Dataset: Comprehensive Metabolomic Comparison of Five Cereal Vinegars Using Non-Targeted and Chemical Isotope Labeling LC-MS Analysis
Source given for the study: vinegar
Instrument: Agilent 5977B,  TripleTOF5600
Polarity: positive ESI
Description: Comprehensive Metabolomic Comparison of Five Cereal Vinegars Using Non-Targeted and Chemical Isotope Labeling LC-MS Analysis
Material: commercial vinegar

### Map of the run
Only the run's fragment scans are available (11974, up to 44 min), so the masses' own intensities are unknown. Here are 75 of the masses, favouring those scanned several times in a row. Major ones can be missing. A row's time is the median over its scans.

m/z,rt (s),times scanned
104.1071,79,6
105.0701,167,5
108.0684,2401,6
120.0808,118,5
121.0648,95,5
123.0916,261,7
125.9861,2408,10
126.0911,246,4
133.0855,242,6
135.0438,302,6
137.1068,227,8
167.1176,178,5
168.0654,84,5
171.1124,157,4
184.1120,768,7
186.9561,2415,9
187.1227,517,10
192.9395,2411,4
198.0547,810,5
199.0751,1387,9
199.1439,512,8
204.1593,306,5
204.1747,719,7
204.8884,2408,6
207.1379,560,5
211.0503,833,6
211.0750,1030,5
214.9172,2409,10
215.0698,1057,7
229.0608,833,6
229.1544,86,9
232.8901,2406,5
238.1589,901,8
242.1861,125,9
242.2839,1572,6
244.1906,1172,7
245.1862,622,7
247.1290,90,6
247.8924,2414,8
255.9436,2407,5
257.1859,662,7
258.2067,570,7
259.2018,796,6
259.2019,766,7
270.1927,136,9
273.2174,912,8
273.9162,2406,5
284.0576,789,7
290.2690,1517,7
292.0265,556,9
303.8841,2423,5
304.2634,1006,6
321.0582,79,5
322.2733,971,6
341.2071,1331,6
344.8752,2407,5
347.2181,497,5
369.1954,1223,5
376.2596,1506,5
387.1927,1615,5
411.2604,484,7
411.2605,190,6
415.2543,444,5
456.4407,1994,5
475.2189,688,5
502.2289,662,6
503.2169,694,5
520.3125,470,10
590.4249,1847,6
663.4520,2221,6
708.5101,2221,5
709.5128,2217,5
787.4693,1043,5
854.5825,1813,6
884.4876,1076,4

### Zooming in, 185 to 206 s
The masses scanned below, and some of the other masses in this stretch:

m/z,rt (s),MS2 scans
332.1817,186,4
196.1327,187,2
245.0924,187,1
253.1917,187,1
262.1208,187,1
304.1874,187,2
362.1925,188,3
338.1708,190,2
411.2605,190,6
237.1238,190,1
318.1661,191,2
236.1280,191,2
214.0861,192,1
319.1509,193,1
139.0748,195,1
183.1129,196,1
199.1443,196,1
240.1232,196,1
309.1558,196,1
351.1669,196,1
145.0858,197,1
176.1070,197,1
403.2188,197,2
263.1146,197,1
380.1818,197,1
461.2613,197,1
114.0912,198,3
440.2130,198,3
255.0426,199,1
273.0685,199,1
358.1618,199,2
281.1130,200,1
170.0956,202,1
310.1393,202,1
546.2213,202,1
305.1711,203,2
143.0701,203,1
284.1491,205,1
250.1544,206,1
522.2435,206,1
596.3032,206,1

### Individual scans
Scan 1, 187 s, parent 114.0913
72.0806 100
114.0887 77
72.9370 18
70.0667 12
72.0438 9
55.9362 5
Neutral losses: C2H2O to 72.0806. Fragments with one fitting formula: 72.0806 C4H10N+, 72.0438 C3H6NO+. Formula candidates: C6H12NO+ 0.43. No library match.

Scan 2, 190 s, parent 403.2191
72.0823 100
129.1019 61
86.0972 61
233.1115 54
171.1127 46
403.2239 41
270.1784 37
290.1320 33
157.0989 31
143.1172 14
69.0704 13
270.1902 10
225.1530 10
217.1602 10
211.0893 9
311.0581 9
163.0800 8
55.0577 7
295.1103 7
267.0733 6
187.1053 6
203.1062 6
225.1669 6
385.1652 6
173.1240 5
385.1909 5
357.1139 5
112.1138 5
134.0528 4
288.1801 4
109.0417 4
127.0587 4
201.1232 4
Fragments with one fitting formula: 86.0972 C5H12N+, 69.0704 C5H9+. Commonly read as 86.0972 (leucine or isoleucine immonium), though other structures fit. No formula scored well. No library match.

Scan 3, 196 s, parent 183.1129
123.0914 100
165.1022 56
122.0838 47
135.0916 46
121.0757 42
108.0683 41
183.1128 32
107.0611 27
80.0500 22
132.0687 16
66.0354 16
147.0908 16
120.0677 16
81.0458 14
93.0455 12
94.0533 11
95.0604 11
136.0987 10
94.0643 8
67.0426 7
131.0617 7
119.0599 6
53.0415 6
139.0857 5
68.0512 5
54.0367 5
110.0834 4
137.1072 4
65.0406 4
The ion is C9H15N2O2+. Class: Diazines.
Peak formulas, by exact mass: 183.1128: precursor | 165.1022: C9H13N2O+ loss of H2O | 147.0908: C9H11N2+ loss of 2 H2O | 139.0857: C7H11N2O+ loss of C2H4O | 137.1072: C8H13N2+ loss of CH2O2 | 135.0916: C8H11N2+ loss of CH4O2 | 132.0687: C8H8N2+• | 131.0617: C8H7N2+ | 123.0914: C7H11N2+ loss of C2H4O2 | 122.0838: C7H10N2+• | 121.0757: C7H9N2+ loss of C2H6O2 | 120.0677: C7H8N2+• | 119.0599: C7H7N2+ | 108.0683: C6H8N2+• | 107.0611: C6H7N2+ loss of C3H8O2 | 95.0604: C5H7N2+ loss of C4H8O2 | 94.0643: C6H8N+ loss of C3H7NO2 | 94.0533: C5H6N2+• | 93.0455: C5H5N2+ loss of C4H10O2 | 81.0458: C4H5N2+ loss of C5H10O2 | 80.0500: C5H6N+ loss of C4H9NO2

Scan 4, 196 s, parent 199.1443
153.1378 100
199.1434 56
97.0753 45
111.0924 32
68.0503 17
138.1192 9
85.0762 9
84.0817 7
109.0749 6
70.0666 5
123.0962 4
The ion is C10H19N2O2+. Class: Carboxylic acids and derivatives.
Peak formulas, by exact mass: 199.1434: precursor | 153.1378: C9H17N2+ loss of CH2O2 | 111.0924: C6H11N2+ loss of C4H8O2 | 97.0753: C5H9N2+ loss of C5H10O2 | 85.0762: C4H9N2+ loss of C6H10O2 | 84.0817: C5H10N+ loss of C5H9NO2 | 68.0503: C4H6N+ loss of C6H13NO2

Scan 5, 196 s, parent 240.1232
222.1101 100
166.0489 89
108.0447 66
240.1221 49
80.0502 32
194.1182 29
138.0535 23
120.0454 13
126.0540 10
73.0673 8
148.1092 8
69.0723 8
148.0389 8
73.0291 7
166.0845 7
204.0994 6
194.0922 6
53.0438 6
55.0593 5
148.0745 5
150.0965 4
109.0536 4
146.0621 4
C12H18NO4+; most likely C12H17NO4 as [M+H]+. No structure assigned.

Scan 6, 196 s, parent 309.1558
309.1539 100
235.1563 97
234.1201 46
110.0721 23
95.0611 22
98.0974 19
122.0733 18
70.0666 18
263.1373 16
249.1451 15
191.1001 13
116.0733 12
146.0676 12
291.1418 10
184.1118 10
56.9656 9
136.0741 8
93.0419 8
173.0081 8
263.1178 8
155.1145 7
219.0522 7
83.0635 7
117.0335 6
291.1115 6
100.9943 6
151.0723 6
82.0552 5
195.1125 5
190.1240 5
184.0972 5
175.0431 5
Neutral losses: C2H2O3 to 235.1563. Fragments with one fitting formula: 98.0974 C6H12N+, 95.0611 C5H7N2+. No formula scored well. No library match.

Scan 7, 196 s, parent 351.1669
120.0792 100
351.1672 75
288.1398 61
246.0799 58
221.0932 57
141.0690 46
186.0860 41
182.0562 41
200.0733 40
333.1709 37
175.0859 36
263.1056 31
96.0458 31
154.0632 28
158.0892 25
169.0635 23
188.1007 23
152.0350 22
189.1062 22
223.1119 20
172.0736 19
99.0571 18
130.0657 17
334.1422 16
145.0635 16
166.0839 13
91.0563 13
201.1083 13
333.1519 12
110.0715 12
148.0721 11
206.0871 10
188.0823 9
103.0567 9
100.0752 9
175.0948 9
C16H23N4O5+; most likely C16H22N4O5 as [M+H]+. No structure assigned.
Peak formulas, by exact mass: 351.1672: precursor | 334.1422: C16H20N3O5+ loss of NH3 | 263.1056: C16H13N3O+• | 223.1119: C14H13N3+• | 221.0932: C11H13N2O3+ loss of C5H10N2O2 | 188.0823: C10H10N3O+ loss of C6H13NO4 | 182.0562: C7H8N3O3+ loss of C9H15NO2 | 175.0859: C10H11N2O+ loss of C6H12N2O4 | 169.0635: C10H7N3+• | 154.0632: C8H10O3+• | 152.0350: C7H6NO3+ loss of C9H17N3O2 | 148.0721: C4H10N3O3+ | 145.0635: C8H7N3+• | 141.0690: C11H9+ | 130.0657: C9H8N+ | 110.0715: C5H8N3+ | 100.0752: C5H10NO+
Chance of each structure for C16H22N4O5 [M+H]+: Ala-Asn-Phe, CC(N)C(=O)NC(CC(N)=O)C(=O)NC(Cc1ccccc1)C(=O)O, p=0.18 | Asn-Ala-Phe, CC(NC(=O)C(N)CC(N)=O)C(=O)NC(Cc1ccccc1)C(=O)O, p=0.11 | Gln-Gly-Phe, NC(=O)CCC(N)C(=O)NCC(=O)NC(Cc1ccccc1)C(=O)O, p=0.06 | CNCC(=O)NC(CC(N)=O)C(=O)NC(Cc1ccccc1)C(=O)O (in silico), p=0.03 | something else, p=0.62

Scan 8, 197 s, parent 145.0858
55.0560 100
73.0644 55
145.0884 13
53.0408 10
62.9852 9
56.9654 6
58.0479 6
Ion formula probably C7H13O3+. This spectrum alone may not be enough to confirm it. Some main peaks are unassigned, so the spectrum may be mixed.

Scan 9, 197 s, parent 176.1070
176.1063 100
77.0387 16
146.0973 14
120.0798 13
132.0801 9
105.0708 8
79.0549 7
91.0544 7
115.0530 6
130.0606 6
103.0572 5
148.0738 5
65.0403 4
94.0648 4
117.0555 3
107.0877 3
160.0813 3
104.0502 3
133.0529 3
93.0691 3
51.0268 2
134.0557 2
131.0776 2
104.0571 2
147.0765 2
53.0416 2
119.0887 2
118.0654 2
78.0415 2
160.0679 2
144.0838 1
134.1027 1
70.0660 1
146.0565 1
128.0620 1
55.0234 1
C11H14NO+; most likely C11H13NO as [M+H]+. No structure assigned.
Peak formulas, by exact mass: 176.1063: precursor | 146.0973: C10H12N+ loss of CH2O | 133.0529: C8H7NO+• | 132.0801: C9H10N+ loss of C2H4O | 118.0654: C8H8N+ loss of C3H6O | 105.0708: C8H9+ loss of C3H5NO | 104.0502: C7H6N+ loss of C4H8O | 94.0648: C6H8N+ loss of C5H6O | 93.0691: C7H9+ loss of C4H5NO | 91.0544: C7H7+ loss of C4H7NO | 79.0549: C6H7+ loss of C5H7NO | 77.0387: C6H5+ loss of C5H9NO | 70.0660: C4H8N+ loss of C7H6O

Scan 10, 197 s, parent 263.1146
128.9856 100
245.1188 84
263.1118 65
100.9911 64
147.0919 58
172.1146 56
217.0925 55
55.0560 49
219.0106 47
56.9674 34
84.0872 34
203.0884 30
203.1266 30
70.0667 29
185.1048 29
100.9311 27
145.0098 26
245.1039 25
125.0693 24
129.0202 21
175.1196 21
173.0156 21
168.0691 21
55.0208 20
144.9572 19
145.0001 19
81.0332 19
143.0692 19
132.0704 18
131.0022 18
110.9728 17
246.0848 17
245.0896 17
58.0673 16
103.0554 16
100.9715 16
Neutral losses: H2O to 245.1039. Fragments with one fitting formula: 147.0919 C9H11N2+. No formula scored well. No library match.

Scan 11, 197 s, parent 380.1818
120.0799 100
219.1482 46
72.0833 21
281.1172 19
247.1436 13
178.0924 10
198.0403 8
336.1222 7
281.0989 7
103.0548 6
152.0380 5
[M+H]+ of C18H25N3O6; a weak lead is Val-Phe-Asp, CC(C)C(N)C(=O)NC(Cc1ccccc1)C(=O)NC(CC(=O)O)C(=O)O or something close to it. Class: Polypeptides.
Peak formulas, by exact mass: 281.1172: C16H15N3O2+• | 247.1436: C14H19N2O2+ loss of C4H7NO4 | 219.1482: C13H19N2O+ loss of C5H7NO5 | 198.0403: C8H8NO5+ loss of C10H18N2O | 120.0799: C8H10N+ | 103.0548: C8H7+

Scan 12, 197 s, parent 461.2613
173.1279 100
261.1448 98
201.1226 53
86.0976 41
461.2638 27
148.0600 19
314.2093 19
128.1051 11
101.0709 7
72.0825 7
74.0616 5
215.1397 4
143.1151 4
C20H37N4O8+; most likely C20H36N4O8 as [M+H]+. No structure assigned.
Peak formulas, by exact mass: 461.2638: precursor | 261.1448: C11H21N2O5+ | 215.1397: C10H19N2O3+ | 201.1226: C9H17N2O3+ | 173.1279: C8H17N2O2+ | 148.0600: C5H10NO4+ | 101.0709: C4H9N2O+ | 86.0976: C5H12N+

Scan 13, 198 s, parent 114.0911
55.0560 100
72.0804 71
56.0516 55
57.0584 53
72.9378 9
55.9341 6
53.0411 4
The ion is C6H12NO+. Some main peaks are unassigned, so the spectrum may be mixed.

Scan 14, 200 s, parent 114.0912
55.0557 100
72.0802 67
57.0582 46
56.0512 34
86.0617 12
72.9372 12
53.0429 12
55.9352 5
The ion is C6H12NO+.

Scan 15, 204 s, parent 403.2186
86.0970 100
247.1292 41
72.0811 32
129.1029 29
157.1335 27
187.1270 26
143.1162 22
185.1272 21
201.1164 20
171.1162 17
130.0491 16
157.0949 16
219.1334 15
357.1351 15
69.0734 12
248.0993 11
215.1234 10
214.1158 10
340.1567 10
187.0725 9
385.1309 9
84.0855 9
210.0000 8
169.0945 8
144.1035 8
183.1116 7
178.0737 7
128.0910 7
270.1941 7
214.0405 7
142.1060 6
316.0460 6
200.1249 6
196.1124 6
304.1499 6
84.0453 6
The ion is C17H31N4O7+. This ion alone may not settle the call.
Peak formulas, by exact mass: 304.1499: C12H22N3O6+ loss of C5H9NO | 247.1292: C10H19N2O5+ loss of C7H12N2O2 | 219.1334: C9H19N2O4+ loss of C8H12N2O3 | 201.1164: C13H15NO+• | 196.1124: C14H14N+ | 187.0725: C7H11N2O4+ | 171.1162: C13H15+ | 157.1335: C8H17N2O+ | 129.1029: C6H13N2O+ | 86.0970: C5H12N+ | 84.0453: C4H6NO+ | 72.0811: C4H10N+

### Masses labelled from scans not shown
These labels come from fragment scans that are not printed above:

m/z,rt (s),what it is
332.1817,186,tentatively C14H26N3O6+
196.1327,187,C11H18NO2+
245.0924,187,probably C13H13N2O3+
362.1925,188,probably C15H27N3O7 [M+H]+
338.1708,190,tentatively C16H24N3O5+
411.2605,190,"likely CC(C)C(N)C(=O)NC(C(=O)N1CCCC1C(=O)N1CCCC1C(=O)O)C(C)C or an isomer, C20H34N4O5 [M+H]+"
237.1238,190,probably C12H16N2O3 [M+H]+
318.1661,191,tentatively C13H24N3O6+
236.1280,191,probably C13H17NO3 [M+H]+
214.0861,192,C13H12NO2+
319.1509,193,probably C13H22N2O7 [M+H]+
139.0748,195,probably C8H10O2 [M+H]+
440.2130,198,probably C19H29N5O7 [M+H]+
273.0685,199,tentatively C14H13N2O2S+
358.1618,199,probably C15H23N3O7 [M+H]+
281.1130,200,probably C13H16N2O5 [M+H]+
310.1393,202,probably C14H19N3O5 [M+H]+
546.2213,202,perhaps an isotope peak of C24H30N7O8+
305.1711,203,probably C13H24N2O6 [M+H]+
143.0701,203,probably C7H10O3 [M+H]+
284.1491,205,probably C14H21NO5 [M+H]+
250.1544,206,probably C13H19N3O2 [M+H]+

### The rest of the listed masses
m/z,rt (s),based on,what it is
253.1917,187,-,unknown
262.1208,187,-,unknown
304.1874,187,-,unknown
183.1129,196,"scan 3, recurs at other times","C9H15N2O2+ (perhaps background, or a peak's tail)"
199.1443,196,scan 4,C10H19N2O2+
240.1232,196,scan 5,probably C12H17NO4 [M+H]+
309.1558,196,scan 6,unknown
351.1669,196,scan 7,probably C16H22N4O5 [M+H]+
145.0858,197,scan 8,tentatively C7H13O3+ (the spectrum may be mixed)
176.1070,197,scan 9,probably C11H13NO [M+H]+
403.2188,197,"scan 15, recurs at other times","probably C17H31N4O7+ (perhaps background, or a peak's tail)"
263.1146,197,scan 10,unknown
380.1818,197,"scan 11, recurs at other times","tentatively Val-Phe-Asp or an isomer, C18H25N3O6 [M+H]+ (perhaps background, or a peak's tail)"
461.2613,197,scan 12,probably C20H36N4O8 [M+H]+
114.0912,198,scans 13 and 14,probably C6H12NO+ (the spectrum may be mixed)
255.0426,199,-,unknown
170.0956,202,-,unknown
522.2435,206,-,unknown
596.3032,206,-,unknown